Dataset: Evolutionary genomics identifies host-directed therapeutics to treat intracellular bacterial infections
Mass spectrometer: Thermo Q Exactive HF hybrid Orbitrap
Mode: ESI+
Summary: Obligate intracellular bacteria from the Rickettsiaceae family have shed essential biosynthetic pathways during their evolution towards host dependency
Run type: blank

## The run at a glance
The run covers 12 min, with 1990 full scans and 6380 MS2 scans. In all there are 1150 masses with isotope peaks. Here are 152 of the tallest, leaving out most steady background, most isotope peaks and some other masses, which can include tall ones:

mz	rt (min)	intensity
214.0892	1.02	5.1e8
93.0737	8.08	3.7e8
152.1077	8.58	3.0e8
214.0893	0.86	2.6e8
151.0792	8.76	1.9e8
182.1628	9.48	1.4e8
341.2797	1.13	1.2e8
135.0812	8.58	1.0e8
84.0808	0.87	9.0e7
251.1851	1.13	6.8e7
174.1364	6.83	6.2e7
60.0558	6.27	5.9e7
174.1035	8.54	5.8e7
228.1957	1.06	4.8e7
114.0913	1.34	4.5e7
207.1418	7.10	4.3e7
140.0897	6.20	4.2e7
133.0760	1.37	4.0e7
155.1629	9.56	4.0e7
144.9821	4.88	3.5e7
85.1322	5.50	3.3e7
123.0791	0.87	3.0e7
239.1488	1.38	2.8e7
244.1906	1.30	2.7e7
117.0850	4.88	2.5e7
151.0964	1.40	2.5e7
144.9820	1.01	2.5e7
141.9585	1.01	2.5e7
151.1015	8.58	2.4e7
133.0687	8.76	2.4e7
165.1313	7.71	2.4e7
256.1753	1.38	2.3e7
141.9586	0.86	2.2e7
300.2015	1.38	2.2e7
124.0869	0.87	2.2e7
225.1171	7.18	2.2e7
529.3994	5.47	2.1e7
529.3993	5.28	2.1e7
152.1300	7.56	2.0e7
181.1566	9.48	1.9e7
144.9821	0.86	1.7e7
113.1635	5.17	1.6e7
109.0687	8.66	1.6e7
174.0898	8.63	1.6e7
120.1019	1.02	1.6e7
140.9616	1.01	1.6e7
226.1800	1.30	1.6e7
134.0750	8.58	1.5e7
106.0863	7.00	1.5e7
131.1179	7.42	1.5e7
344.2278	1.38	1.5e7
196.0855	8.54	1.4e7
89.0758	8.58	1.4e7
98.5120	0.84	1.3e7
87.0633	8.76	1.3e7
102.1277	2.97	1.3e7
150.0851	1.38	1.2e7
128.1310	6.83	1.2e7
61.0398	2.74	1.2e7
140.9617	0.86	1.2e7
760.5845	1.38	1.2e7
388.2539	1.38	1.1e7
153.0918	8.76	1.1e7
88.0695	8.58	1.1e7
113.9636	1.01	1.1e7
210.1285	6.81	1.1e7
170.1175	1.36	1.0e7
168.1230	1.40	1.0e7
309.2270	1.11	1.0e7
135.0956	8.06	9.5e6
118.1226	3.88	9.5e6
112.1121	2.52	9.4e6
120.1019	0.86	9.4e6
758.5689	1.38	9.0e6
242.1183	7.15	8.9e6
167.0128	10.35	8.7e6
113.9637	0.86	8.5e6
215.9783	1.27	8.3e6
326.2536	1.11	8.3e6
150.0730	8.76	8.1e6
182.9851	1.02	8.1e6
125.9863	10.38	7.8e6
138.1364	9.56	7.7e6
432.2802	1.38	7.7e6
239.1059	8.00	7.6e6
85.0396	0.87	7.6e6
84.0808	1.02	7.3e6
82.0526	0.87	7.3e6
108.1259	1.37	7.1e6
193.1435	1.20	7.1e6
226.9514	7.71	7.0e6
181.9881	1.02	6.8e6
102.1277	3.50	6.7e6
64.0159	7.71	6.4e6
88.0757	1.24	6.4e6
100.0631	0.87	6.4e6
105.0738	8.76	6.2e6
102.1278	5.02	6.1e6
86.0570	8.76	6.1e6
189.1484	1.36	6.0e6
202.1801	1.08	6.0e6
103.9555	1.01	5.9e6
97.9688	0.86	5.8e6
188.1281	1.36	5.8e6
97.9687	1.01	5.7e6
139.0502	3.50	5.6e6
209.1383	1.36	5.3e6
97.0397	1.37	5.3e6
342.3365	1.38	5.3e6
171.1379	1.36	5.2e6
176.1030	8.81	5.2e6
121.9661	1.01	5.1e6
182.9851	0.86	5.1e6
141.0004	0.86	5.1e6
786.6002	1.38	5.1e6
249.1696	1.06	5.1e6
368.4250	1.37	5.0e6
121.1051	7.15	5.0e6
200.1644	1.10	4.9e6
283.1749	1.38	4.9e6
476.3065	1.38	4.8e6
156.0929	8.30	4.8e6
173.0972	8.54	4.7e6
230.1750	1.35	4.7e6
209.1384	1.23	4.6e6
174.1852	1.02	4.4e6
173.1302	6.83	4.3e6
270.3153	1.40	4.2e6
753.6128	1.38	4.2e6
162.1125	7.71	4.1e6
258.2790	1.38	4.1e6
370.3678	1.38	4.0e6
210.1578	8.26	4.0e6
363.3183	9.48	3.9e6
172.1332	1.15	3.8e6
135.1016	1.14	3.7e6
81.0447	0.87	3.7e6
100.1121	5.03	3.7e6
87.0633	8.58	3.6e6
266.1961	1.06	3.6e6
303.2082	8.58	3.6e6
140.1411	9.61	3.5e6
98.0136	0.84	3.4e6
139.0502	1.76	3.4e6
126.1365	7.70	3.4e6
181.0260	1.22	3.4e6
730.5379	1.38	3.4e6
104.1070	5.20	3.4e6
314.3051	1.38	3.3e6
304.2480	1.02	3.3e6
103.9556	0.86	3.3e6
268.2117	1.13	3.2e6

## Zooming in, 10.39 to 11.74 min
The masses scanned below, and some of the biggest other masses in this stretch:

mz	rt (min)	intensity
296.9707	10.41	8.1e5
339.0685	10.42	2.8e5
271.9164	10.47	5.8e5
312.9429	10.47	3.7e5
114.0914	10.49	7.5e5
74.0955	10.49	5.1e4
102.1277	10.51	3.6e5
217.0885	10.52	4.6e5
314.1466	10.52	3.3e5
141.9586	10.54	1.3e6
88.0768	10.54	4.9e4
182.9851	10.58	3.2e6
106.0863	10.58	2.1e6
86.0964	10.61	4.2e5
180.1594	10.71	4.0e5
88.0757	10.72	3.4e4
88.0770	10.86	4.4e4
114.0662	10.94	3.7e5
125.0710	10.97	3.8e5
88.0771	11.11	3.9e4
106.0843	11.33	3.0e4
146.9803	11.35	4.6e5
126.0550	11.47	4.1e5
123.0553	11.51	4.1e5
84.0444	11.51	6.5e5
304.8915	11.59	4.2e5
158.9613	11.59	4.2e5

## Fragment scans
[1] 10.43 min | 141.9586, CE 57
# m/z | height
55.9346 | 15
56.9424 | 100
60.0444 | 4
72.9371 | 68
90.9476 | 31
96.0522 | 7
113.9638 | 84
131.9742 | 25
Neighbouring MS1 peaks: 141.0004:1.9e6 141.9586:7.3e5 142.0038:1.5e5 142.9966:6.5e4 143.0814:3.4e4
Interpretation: Likely inorganic or metal-containing ion.

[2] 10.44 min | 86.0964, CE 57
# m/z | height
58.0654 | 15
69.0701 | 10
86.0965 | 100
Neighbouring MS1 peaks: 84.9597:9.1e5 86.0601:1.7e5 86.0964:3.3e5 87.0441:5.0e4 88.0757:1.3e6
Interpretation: Ion C5H12N+, likely [M+H]+ of C5H11N; structure open.
Ranked candidates for C5H11N [M+H]+:
Piperidine, C1CCNCC1, p=18%
none of these, p=82%
Peaks:
86.0965 = C5H12N+ precursor
69.0701 = C5H9+ loss of NH3
58.0654 = C3H8N+ loss of C2H4

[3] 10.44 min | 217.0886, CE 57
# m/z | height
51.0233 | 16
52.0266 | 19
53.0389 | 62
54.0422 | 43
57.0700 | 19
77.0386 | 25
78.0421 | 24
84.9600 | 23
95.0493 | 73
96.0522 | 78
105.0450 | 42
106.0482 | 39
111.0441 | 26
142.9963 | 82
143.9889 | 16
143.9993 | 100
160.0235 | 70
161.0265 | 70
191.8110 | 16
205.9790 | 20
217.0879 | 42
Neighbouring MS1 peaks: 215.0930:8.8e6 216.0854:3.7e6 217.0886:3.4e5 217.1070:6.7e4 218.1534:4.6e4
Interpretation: Likely magnesium adduct ion: MgC4H16N3O4Na+.

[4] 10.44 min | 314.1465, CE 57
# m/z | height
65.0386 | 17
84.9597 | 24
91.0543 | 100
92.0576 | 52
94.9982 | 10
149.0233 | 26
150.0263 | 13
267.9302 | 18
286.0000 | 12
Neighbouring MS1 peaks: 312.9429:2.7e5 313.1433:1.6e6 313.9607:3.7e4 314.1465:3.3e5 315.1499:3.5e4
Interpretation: Likely Benzyl butyl phthalate, CCCCOC(=O)c1ccccc1C(=O)OCc1ccccc1 or a close isomer (C19H20O4, [M+H]+). Class: Benzene and substituted derivatives. The selected precursor is its M+1 isotope peak.

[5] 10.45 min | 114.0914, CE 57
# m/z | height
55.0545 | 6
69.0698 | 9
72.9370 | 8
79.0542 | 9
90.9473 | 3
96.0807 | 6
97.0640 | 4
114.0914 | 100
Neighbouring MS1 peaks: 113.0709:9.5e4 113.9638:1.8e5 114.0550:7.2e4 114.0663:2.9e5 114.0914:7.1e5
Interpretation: Ion C6H12NO+, likely [M+H]+ of C6H11NO; structure open.
Ranked candidates:
Caprolactam, OC1=NCCCCC1 as [M+H]+, p=30%
Aminocaproic acid, NCCCCCC(=O)O as [M+H-H2O]+, p=6%
none of these, p=64%
Peaks:
114.0914 = C6H12NO+ precursor
97.0640 = C6H9O+ loss of NH3
96.0807 = C6H10N+ loss of H2O
79.0542 = C6H7+ loss of H2O + NH3
69.0698 = C5H9+ loss of CH3NO
55.0545 = C4H7+ loss of C2H5NO

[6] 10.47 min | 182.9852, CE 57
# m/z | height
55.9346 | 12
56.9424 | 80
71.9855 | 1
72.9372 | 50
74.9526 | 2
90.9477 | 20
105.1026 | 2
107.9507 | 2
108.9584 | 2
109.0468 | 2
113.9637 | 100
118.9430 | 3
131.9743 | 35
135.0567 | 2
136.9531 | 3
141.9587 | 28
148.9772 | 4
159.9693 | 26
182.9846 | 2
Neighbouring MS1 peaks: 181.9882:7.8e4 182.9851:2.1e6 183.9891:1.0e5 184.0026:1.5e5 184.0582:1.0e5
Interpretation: Likely inorganic or metal-containing ion.

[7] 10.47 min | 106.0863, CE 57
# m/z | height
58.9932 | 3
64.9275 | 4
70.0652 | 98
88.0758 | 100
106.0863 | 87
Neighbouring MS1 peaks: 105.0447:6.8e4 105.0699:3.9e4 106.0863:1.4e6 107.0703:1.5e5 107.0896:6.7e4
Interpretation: Likely Diethanolamine, OCCNCCO (C4H11NO2, [M+H]+). Class: Organonitrogen compounds.
Ranked candidates for C4H11NO2 [M+H]+:
Diethanolamine, OCCNCCO, p=87%
none of these, p=13%
Peaks:
106.0863 = C4H12NO2+ precursor
88.0758 = C4H10NO+ loss of H2O
70.0652 = C4H8N+ loss of 2 H2O

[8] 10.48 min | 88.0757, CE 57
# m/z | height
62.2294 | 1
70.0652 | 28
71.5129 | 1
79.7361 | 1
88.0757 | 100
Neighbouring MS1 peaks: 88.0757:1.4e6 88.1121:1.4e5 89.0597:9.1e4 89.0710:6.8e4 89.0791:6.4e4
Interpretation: Ion C4H10NO+, likely [M+H]+ of C4H9NO; structure open. This scan alone may not settle the call.
Ranked candidates for C4H9NO [M+H]+:
Isobutyramide, CC(C)C(N)=O, p=14%
2-(1-Aziridinyl)ethanol, OCCN1CC1, p=4%
pyrrolidin-3-ol, OC1CCNC1, p=3%
none of these, p=79%
Peaks:
88.0757 = C4H10NO+ precursor
70.0652 = C4H8N+ loss of H2O

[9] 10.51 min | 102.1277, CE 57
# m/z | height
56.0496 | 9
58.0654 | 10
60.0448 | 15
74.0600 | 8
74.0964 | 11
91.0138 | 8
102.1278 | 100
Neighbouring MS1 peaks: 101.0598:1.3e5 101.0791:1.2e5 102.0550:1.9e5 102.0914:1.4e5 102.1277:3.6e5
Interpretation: The ion is C6H16N+. The spectrum may be mixed.

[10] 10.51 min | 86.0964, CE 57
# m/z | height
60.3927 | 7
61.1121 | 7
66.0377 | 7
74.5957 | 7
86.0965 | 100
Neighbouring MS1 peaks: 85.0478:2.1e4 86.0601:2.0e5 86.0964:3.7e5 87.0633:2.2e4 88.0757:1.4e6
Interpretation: The ion is C5H12N+. This scan alone may not settle the call.

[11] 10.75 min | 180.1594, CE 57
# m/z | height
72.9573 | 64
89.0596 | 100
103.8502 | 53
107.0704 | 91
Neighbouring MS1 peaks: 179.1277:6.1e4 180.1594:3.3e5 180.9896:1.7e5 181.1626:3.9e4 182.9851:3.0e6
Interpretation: The ion is C8H22NO3+.
Peaks:
107.0704 = C4H11O3+ loss of C4H11N
89.0596 = C4H9O2+

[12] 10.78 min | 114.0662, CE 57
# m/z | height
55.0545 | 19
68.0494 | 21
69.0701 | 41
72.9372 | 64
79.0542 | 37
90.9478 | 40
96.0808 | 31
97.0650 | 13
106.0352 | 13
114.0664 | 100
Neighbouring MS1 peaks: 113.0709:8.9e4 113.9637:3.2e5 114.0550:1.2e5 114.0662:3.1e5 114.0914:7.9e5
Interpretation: The ion is C4H8N3O+. The spectrum may be mixed.

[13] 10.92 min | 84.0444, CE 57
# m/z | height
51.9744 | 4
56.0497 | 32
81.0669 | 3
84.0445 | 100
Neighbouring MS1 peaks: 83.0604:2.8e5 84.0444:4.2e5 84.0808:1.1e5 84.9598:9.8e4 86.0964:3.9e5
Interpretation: Ion C4H6NO+, likely [M+H]+ of C4H5NO; structure open.
Peaks:
84.0445 = C4H6NO+ precursor
56.0497 = C3H6N+ loss of CO

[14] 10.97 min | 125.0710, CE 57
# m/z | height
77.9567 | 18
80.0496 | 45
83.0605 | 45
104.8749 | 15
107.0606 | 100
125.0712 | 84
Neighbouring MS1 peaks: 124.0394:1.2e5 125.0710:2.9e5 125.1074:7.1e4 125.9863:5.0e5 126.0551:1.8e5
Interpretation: Ion C6H9N2O+, likely [M+H]+ of C6H8N2O; structure open.
Ranked candidates for C6H8N2O [M+H]+:
2,4-diaminophenol, Nc1ccc(O)c(N)c1, p=16%
none of these, p=84%
Peaks:
125.0712 = C6H9N2O+ precursor
107.0606 = C6H7N2+ loss of H2O
83.0605 = C4H7N2+ loss of C2H2O
80.0496 = C5H6N+ loss of CH3NO

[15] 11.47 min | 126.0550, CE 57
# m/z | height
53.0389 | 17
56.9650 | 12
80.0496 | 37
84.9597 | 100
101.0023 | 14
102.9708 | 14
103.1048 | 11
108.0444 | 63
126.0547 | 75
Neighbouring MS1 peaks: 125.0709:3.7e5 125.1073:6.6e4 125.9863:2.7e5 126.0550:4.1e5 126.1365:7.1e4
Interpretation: Ion C6H8NO2+, likely [M+H]+ of C6H7NO2; structure open. The spectrum may be mixed.

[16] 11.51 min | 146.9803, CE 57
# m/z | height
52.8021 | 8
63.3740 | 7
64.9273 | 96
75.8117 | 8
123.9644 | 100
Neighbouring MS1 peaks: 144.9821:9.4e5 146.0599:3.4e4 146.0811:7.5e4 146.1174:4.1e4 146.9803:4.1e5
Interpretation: Likely inorganic or metal-containing ion.

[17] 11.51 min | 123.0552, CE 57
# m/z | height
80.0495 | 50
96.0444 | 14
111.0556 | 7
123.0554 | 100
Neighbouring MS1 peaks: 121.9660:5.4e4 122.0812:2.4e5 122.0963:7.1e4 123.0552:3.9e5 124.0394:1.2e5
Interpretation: [M+H]+ of C6H6N2O; best candidate, uncertain: Nicotinamide, NC(=O)c1cccnc1.
Ranked candidates for C6H6N2O [M+H]+:
Nicotinamide, NC(=O)c1cccnc1, p=60%
Isonicotinamide, NC(=O)c1ccncc1, p=19%
none of these, p=21%
Peaks:
123.0554 = C6H7N2O+ precursor
96.0444 = C5H6NO+ loss of HCN
80.0495 = C5H6N+ loss of HNCO

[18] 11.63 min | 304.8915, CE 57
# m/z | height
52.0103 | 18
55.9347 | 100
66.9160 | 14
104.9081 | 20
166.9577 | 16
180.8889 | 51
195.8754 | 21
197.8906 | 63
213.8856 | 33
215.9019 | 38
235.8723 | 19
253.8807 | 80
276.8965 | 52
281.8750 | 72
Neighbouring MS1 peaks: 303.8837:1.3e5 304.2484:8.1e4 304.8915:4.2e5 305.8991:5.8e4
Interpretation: Likely inorganic or metal-containing ion.

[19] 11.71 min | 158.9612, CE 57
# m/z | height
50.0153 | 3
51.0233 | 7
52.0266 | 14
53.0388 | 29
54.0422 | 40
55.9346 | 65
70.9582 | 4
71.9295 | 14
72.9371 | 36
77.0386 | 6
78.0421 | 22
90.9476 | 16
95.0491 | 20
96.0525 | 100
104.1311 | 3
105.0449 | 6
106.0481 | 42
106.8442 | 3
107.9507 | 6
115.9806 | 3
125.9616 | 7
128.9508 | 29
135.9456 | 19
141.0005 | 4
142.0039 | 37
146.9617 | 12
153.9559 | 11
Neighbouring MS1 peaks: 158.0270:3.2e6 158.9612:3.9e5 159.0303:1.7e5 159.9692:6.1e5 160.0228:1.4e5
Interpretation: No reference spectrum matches. No formula scored well. Mass differences fit CH2O to 128.9508.

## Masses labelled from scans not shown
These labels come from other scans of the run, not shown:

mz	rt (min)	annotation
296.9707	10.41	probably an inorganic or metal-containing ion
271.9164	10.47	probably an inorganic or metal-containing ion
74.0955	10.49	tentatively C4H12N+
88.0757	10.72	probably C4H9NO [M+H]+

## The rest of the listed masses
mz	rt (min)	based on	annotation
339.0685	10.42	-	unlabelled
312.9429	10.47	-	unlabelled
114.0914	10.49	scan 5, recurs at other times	probably C6H11NO [M+H]+ (perhaps background, or a peak's tail)
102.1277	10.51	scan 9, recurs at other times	probably C6H16N+ (the spectrum may be mixed) (perhaps background, or a peak's tail)
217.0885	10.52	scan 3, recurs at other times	probably a magnesium adduct ion (perhaps background, or a peak's tail)
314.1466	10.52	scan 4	perhaps an isotope peak of C19H21O4+
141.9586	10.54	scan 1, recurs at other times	probably an inorganic or metal-containing ion (perhaps background, or a peak's tail)
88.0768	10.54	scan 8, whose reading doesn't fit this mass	unlabelled
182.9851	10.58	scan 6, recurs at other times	probably an inorganic or metal-containing ion (perhaps background, or a peak's tail)
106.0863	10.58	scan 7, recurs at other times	likely Diethanolamine, C4H11NO2 [M+H]+, usually a lab contaminant (perhaps background, or a peak's tail)
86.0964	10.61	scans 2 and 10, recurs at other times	probably C5H11N [M+H]+ (perhaps background, or a peak's tail)
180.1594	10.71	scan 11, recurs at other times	C8H22NO3+ (perhaps background, or a peak's tail)
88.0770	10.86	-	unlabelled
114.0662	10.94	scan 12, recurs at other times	probably C4H8N3O+ (the spectrum may be mixed) (perhaps background, or a peak's tail)
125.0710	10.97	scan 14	probably C6H8N2O [M+H]+
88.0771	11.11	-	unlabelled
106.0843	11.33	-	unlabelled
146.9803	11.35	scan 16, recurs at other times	probably an inorganic or metal-containing ion (perhaps background, or a peak's tail)
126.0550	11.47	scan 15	probably C6H7NO2 [M+H]+ (the spectrum may be mixed)
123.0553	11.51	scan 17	tentatively Nicotinamide, C6H6N2O [M+H]+
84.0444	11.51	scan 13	probably C4H5NO [M+H]+
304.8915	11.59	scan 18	probably an inorganic or metal-containing ion
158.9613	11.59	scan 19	unlabelled